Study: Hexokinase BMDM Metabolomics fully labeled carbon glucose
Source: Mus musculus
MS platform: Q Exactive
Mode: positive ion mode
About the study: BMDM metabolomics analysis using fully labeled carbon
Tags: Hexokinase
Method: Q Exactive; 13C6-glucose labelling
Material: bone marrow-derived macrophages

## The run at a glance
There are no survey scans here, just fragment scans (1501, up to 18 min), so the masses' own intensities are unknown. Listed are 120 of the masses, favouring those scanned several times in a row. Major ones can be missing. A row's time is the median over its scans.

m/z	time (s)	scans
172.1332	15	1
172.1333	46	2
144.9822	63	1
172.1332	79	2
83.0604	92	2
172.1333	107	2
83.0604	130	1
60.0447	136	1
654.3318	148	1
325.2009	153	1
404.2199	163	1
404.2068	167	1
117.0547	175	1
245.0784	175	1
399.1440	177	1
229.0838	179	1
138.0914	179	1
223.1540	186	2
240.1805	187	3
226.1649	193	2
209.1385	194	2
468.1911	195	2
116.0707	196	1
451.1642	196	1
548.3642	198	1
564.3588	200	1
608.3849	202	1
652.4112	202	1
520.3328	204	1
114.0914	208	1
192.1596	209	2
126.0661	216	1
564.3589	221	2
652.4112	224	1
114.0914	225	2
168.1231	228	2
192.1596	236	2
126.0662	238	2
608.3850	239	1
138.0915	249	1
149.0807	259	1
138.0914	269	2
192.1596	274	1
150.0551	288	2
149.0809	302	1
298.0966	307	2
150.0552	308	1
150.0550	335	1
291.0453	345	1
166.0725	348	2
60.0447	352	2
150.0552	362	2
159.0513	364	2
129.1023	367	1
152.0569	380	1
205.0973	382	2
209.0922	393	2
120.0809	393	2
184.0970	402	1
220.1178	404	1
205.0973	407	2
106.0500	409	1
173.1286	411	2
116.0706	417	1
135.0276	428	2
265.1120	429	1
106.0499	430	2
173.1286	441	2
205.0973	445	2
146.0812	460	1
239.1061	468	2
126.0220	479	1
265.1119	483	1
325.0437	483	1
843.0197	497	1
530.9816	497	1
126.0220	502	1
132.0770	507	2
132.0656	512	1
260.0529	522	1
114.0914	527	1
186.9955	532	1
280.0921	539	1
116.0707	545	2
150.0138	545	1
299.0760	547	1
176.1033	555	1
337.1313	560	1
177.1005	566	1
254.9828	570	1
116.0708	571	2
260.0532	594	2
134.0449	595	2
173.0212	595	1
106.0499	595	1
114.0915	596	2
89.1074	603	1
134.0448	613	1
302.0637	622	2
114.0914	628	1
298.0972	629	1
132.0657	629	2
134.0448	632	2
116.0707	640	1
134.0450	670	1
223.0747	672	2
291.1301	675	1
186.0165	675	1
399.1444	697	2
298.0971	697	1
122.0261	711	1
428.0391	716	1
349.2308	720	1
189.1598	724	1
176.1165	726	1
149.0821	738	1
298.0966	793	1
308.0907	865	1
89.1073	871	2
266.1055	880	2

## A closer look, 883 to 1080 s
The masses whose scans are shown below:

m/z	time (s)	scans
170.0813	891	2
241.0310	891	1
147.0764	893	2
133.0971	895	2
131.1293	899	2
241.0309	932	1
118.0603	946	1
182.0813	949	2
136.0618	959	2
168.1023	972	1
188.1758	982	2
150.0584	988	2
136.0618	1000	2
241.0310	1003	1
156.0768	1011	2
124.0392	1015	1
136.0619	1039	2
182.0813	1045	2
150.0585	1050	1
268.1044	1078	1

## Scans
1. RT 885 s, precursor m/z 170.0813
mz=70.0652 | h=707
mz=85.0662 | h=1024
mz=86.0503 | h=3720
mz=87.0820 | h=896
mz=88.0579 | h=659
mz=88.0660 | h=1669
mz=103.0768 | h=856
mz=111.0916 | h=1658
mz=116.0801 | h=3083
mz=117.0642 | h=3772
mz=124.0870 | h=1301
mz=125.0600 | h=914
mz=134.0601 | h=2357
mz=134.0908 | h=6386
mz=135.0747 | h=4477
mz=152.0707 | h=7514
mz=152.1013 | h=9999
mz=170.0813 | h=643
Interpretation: Neutral losses: H2O to 152.0707, 2 H2O to 134.0601. Likely formula C8H11NO3 ([M+H]+, ion C8H12NO3+). Some main peaks are unassigned, so the spectrum may be mixed.

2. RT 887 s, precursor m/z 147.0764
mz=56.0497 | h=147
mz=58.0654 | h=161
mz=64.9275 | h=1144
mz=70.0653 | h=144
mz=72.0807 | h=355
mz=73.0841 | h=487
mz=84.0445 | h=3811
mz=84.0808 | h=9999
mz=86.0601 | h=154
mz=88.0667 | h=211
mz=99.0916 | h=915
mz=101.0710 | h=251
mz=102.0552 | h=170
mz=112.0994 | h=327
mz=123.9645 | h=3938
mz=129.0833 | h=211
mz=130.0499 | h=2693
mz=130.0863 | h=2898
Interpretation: Neutral losses: NH3 to 130.0499. Composition C5H11N2O3+; not identified further.

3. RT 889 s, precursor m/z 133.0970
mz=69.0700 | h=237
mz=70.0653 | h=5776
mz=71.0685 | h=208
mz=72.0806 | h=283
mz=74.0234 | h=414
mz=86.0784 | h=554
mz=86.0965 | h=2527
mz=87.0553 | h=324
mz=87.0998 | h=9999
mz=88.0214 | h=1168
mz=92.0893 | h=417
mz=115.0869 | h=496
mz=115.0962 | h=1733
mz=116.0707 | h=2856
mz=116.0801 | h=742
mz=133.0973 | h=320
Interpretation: Neutral losses: NH3 to 116.0707. Composition C5H13N2O2+; not identified further.

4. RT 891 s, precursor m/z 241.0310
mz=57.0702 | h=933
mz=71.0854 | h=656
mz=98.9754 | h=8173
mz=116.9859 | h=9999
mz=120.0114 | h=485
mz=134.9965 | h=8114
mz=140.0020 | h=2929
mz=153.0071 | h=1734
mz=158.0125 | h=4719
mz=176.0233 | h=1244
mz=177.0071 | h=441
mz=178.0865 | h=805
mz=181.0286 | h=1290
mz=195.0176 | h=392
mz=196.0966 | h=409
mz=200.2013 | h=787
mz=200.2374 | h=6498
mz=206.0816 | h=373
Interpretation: Composition C6H13N2O4S2+; not identified further. Some main peaks are unassigned, so the spectrum may be mixed.

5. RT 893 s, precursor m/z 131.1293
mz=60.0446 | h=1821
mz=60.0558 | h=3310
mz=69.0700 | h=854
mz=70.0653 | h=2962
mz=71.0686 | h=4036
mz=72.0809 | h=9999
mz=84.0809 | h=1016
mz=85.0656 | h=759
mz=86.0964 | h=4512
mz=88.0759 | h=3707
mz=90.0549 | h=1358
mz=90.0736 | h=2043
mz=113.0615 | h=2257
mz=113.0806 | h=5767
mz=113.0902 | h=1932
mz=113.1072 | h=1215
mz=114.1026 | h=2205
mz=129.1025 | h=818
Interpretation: Neutral losses: NH3 to 114.1026. Fragment formulas: 114.1026 C5H12N3+, 72.0809 C4H10N+, 70.0653 C4H8N+. [M+H]+ of C5H14N4, probably Agmatine, N=C(N)NCCCCN.

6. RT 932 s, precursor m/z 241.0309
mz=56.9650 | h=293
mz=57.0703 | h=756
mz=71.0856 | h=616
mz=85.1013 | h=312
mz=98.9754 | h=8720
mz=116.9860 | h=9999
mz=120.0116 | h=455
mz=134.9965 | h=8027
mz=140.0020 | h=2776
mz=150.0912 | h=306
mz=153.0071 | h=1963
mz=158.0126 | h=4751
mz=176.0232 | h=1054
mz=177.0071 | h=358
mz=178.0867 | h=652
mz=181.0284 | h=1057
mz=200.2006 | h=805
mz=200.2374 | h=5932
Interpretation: Composition C6H13N2O4S2+; not identified further. Some main peaks are unassigned, so the spectrum may be mixed.

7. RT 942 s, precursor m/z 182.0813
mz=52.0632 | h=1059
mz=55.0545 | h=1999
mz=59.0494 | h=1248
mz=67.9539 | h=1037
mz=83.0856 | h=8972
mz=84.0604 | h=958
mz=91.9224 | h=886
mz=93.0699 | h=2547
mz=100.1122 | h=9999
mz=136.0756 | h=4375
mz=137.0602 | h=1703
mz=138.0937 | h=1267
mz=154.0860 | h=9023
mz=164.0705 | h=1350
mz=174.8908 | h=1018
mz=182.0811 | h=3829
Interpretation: Neutral losses: H2O to 164.0705, CO to 154.0860, CH3NO to 137.0602, CH2O2 to 136.0756. Composition C9H12NO3+; not identified further. Estimated probability 1.00.
Structure candidates for C9H11NO3 [M+H]+, most likely first: Tyrosine, NC(Cc1ccc(O)cc1)C(=O)O: 0.16; CC12C(=O)N=C(O)C1C1CCC2O1: 0.05; something else: 0.79

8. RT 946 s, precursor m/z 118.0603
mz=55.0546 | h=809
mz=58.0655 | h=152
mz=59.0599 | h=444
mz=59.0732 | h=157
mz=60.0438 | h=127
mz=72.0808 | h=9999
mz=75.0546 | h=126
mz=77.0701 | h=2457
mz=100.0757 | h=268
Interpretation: No formula scored well. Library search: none.

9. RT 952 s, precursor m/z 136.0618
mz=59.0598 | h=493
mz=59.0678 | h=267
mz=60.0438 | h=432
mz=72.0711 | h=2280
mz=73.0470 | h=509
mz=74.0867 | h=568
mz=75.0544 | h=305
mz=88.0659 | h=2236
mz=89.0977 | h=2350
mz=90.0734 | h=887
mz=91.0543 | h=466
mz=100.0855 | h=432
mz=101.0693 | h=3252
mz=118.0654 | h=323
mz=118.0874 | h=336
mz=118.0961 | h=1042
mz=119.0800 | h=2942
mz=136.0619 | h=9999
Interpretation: Tentative composition C5H6N5+.

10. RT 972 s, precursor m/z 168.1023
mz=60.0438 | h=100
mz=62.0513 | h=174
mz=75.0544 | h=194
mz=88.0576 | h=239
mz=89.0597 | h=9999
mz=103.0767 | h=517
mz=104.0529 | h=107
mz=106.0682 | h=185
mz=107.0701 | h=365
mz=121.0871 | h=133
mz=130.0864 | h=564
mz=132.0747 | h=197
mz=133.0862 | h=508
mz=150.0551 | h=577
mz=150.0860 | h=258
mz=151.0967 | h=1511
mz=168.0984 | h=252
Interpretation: Composition C9H14NO2+; not identified further. Estimated probability 1.00.

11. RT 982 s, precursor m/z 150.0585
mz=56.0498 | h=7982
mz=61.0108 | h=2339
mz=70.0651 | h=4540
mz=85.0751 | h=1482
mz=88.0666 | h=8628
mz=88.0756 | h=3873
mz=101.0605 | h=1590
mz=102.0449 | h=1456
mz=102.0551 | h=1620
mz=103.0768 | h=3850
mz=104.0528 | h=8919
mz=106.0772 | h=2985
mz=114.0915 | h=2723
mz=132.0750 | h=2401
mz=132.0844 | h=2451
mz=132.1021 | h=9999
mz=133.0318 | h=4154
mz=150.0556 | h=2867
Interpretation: Neutral losses: NH3 to 133.0318, CH2O2 to 104.0528, CH4S to 102.0551. Fragment formulas: 104.0528 C4H10NS+, 70.0651 C4H8N+, 56.0498 C3H6N+. Composition C5H12NO2S+; not identified further.

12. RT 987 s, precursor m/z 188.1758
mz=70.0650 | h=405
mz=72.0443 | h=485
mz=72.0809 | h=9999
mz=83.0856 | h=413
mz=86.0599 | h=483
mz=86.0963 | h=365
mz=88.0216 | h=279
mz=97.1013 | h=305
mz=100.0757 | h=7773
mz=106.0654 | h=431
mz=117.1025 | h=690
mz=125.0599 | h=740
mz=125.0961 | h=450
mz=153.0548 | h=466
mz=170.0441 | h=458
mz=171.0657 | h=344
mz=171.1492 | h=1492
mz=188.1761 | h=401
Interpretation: Peaks explained: 100.0757 C5H10NO+, 72.0809 C4H10N+. Formula C9H21N3O, ion [M+H]+. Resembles N1-Acetylspermidine (C(CN)CCNCCCNC(C)=O) but not peak for peak; possibly an isomer.

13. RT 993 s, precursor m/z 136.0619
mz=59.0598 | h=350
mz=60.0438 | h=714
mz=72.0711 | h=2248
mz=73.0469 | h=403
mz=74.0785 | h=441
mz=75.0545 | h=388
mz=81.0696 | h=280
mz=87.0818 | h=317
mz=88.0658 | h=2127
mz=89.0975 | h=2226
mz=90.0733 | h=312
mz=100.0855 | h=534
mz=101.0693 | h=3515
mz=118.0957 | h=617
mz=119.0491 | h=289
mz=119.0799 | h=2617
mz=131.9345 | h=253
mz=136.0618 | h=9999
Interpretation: Tentative composition C5H6N5+.

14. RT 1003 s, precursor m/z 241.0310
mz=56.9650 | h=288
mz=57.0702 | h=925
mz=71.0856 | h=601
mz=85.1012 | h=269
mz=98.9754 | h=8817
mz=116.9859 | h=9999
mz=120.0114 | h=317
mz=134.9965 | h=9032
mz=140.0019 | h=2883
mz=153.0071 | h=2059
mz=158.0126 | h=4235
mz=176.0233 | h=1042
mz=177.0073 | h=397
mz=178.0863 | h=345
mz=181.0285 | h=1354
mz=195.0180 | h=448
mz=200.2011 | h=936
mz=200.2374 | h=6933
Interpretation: Composition C6H13N2O4S2+; not identified further. Some main peaks are unassigned, so the spectrum may be mixed.

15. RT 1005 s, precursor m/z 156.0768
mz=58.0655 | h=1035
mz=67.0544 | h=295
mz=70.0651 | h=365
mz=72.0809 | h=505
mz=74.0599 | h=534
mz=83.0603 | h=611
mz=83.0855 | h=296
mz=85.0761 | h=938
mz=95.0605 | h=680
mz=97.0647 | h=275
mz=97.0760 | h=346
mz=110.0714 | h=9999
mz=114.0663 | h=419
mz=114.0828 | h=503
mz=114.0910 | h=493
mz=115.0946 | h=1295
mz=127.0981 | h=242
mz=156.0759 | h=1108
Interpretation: Neutral losses: CH2O2 to 110.0714. Fragment formulas: 110.0714 C5H8N3+, 95.0605 C5H7N2+, 85.0761 C4H9N2+, 58.0655 C3H8N+. [M+H]+ of C6H9N3O2, probably histidine, NC(Cc1c[nH]cn1)C(=O)O. Estimated probability 0.90. Class: Carboxylic acids and derivatives.
Structure candidates for C6H9N3O2 [M+H]+, most likely first: histidine, NC(Cc1c[nH]cn1)C(=O)O: 0.90; something else: 0.10

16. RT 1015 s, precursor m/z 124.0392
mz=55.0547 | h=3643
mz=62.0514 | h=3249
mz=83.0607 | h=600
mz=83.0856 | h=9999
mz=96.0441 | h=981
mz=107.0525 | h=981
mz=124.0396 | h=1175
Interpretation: Low-mass fragments fit 96.0441 C5H6NO+, 55.0547 C4H7+. No formula scored well. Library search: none.

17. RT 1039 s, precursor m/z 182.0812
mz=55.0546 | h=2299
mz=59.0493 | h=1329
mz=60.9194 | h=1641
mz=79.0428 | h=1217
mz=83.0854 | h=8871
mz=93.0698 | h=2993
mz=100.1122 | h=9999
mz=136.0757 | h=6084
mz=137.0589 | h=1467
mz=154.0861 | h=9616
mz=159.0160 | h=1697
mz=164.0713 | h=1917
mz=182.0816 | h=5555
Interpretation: Neutral losses: H2O to 164.0713, CO to 154.0861, CH3NO to 137.0589, CH2O2 to 136.0757. Peaks explained: 154.0861 C8H12NO2+, 136.0757 C8H10NO+, 93.0698 C7H9+, 83.0854 C6H11+. Composition C9H12NO3+; not identified further. Estimated probability 1.00.
Structure candidates for C9H11NO3 [M+H]+, most likely first: Tyrosine, NC(Cc1ccc(O)cc1)C(=O)O: 0.16; CC12C(=O)N=C(O)C1C1CCC2O1: 0.05; something else: 0.79

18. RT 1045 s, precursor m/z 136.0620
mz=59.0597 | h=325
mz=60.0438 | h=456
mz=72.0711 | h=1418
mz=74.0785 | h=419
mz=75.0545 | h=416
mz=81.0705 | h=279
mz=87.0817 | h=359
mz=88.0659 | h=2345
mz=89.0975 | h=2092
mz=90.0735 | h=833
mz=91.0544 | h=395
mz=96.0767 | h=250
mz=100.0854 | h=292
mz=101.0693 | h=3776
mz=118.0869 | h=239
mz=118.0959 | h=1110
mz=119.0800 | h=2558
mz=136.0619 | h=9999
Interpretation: Tentative composition C5H6N5+.

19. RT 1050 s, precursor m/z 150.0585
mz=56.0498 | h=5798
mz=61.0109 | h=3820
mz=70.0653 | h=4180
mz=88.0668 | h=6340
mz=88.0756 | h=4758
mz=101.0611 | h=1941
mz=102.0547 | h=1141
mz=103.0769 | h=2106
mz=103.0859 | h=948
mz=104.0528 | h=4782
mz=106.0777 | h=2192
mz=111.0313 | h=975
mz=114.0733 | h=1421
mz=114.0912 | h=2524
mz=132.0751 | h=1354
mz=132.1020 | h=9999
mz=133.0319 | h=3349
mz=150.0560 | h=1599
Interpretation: Neutral losses: NH3 to 133.0319, CH2O2 to 104.0528, CH4S to 102.0547. Assigned ions: 133.0319 C5H9O2S+, 104.0528 C4H10NS+, 88.0756 C4H10NO+, 70.0653 C4H8N+, 61.0109 C2H5S+, 56.0498 C3H6N+. Composition C5H12NO2S+; not identified further.

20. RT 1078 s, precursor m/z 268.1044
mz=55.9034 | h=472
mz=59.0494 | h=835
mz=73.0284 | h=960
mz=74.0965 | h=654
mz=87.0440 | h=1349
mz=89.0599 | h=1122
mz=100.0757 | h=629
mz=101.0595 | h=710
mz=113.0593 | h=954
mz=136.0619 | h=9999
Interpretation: Neutral losses: C5H8O4 to 136.0619. [M+H]+ of C10H13N5O4, probably Adenosine, Nc1ncnc2c1ncn2C1OC(CO)C(O)C1O. Estimated probability 0.75. Class: Purine nucleosides.
Structure candidates for C10H13N5O4 [M+H]+, most likely first: Adenosine, Nc1ncnc2c1ncn2C1OC(CO)C(O)C1O: 0.75; something else: 0.25

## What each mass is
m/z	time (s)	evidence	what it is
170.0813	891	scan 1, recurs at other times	probably C8H11NO3 [M+H]+ (the spectrum may be mixed) (perhaps background, or a peak's tail)
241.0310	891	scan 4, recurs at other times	probably C6H13N2O4S2+ (the spectrum may be mixed) (perhaps background, or a peak's tail)
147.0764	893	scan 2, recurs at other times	probably C5H11N2O3+ (perhaps background, or a peak's tail)
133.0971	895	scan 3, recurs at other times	probably C5H13N2O2+ (perhaps background, or a peak's tail)
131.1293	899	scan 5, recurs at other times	likely Agmatine, C5H14N4 [M+H]+ (perhaps background, or a peak's tail)
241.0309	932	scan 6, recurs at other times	probably C6H13N2O4S2+ (the spectrum may be mixed) (perhaps background, or a peak's tail)
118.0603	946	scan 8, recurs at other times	unassigned (perhaps background, or a peak's tail)
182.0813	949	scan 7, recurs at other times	C9H12NO3+ (perhaps background, or a peak's tail)
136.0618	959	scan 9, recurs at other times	tentatively C5H6N5+ (perhaps background, or a peak's tail)
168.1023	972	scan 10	C9H14NO2+
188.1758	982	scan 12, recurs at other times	tentatively N1-Acetylspermidine or an isomer, C9H21N3O [M+H]+ (perhaps background, or a peak's tail)
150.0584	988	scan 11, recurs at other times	probably C5H12NO2S+ (perhaps background, or a peak's tail)
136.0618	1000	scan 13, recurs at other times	tentatively C5H6N5+ (perhaps background, or a peak's tail)
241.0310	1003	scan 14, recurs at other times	probably C6H13N2O4S2+ (the spectrum may be mixed) (perhaps background, or a peak's tail)
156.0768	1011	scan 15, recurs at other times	likely histidine, C6H9N3O2 [M+H]+ (perhaps background, or a peak's tail)
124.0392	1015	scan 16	unassigned
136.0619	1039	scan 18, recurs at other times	tentatively C5H6N5+ (perhaps background, or a peak's tail)
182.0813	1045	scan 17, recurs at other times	C9H12NO3+ (perhaps background, or a peak's tail)
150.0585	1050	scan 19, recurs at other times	probably C5H12NO2S+ (perhaps background, or a peak's tail)
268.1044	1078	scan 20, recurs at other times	likely Adenosine, C10H13N5O4 [M+H]+ (perhaps background, or a peak's tail)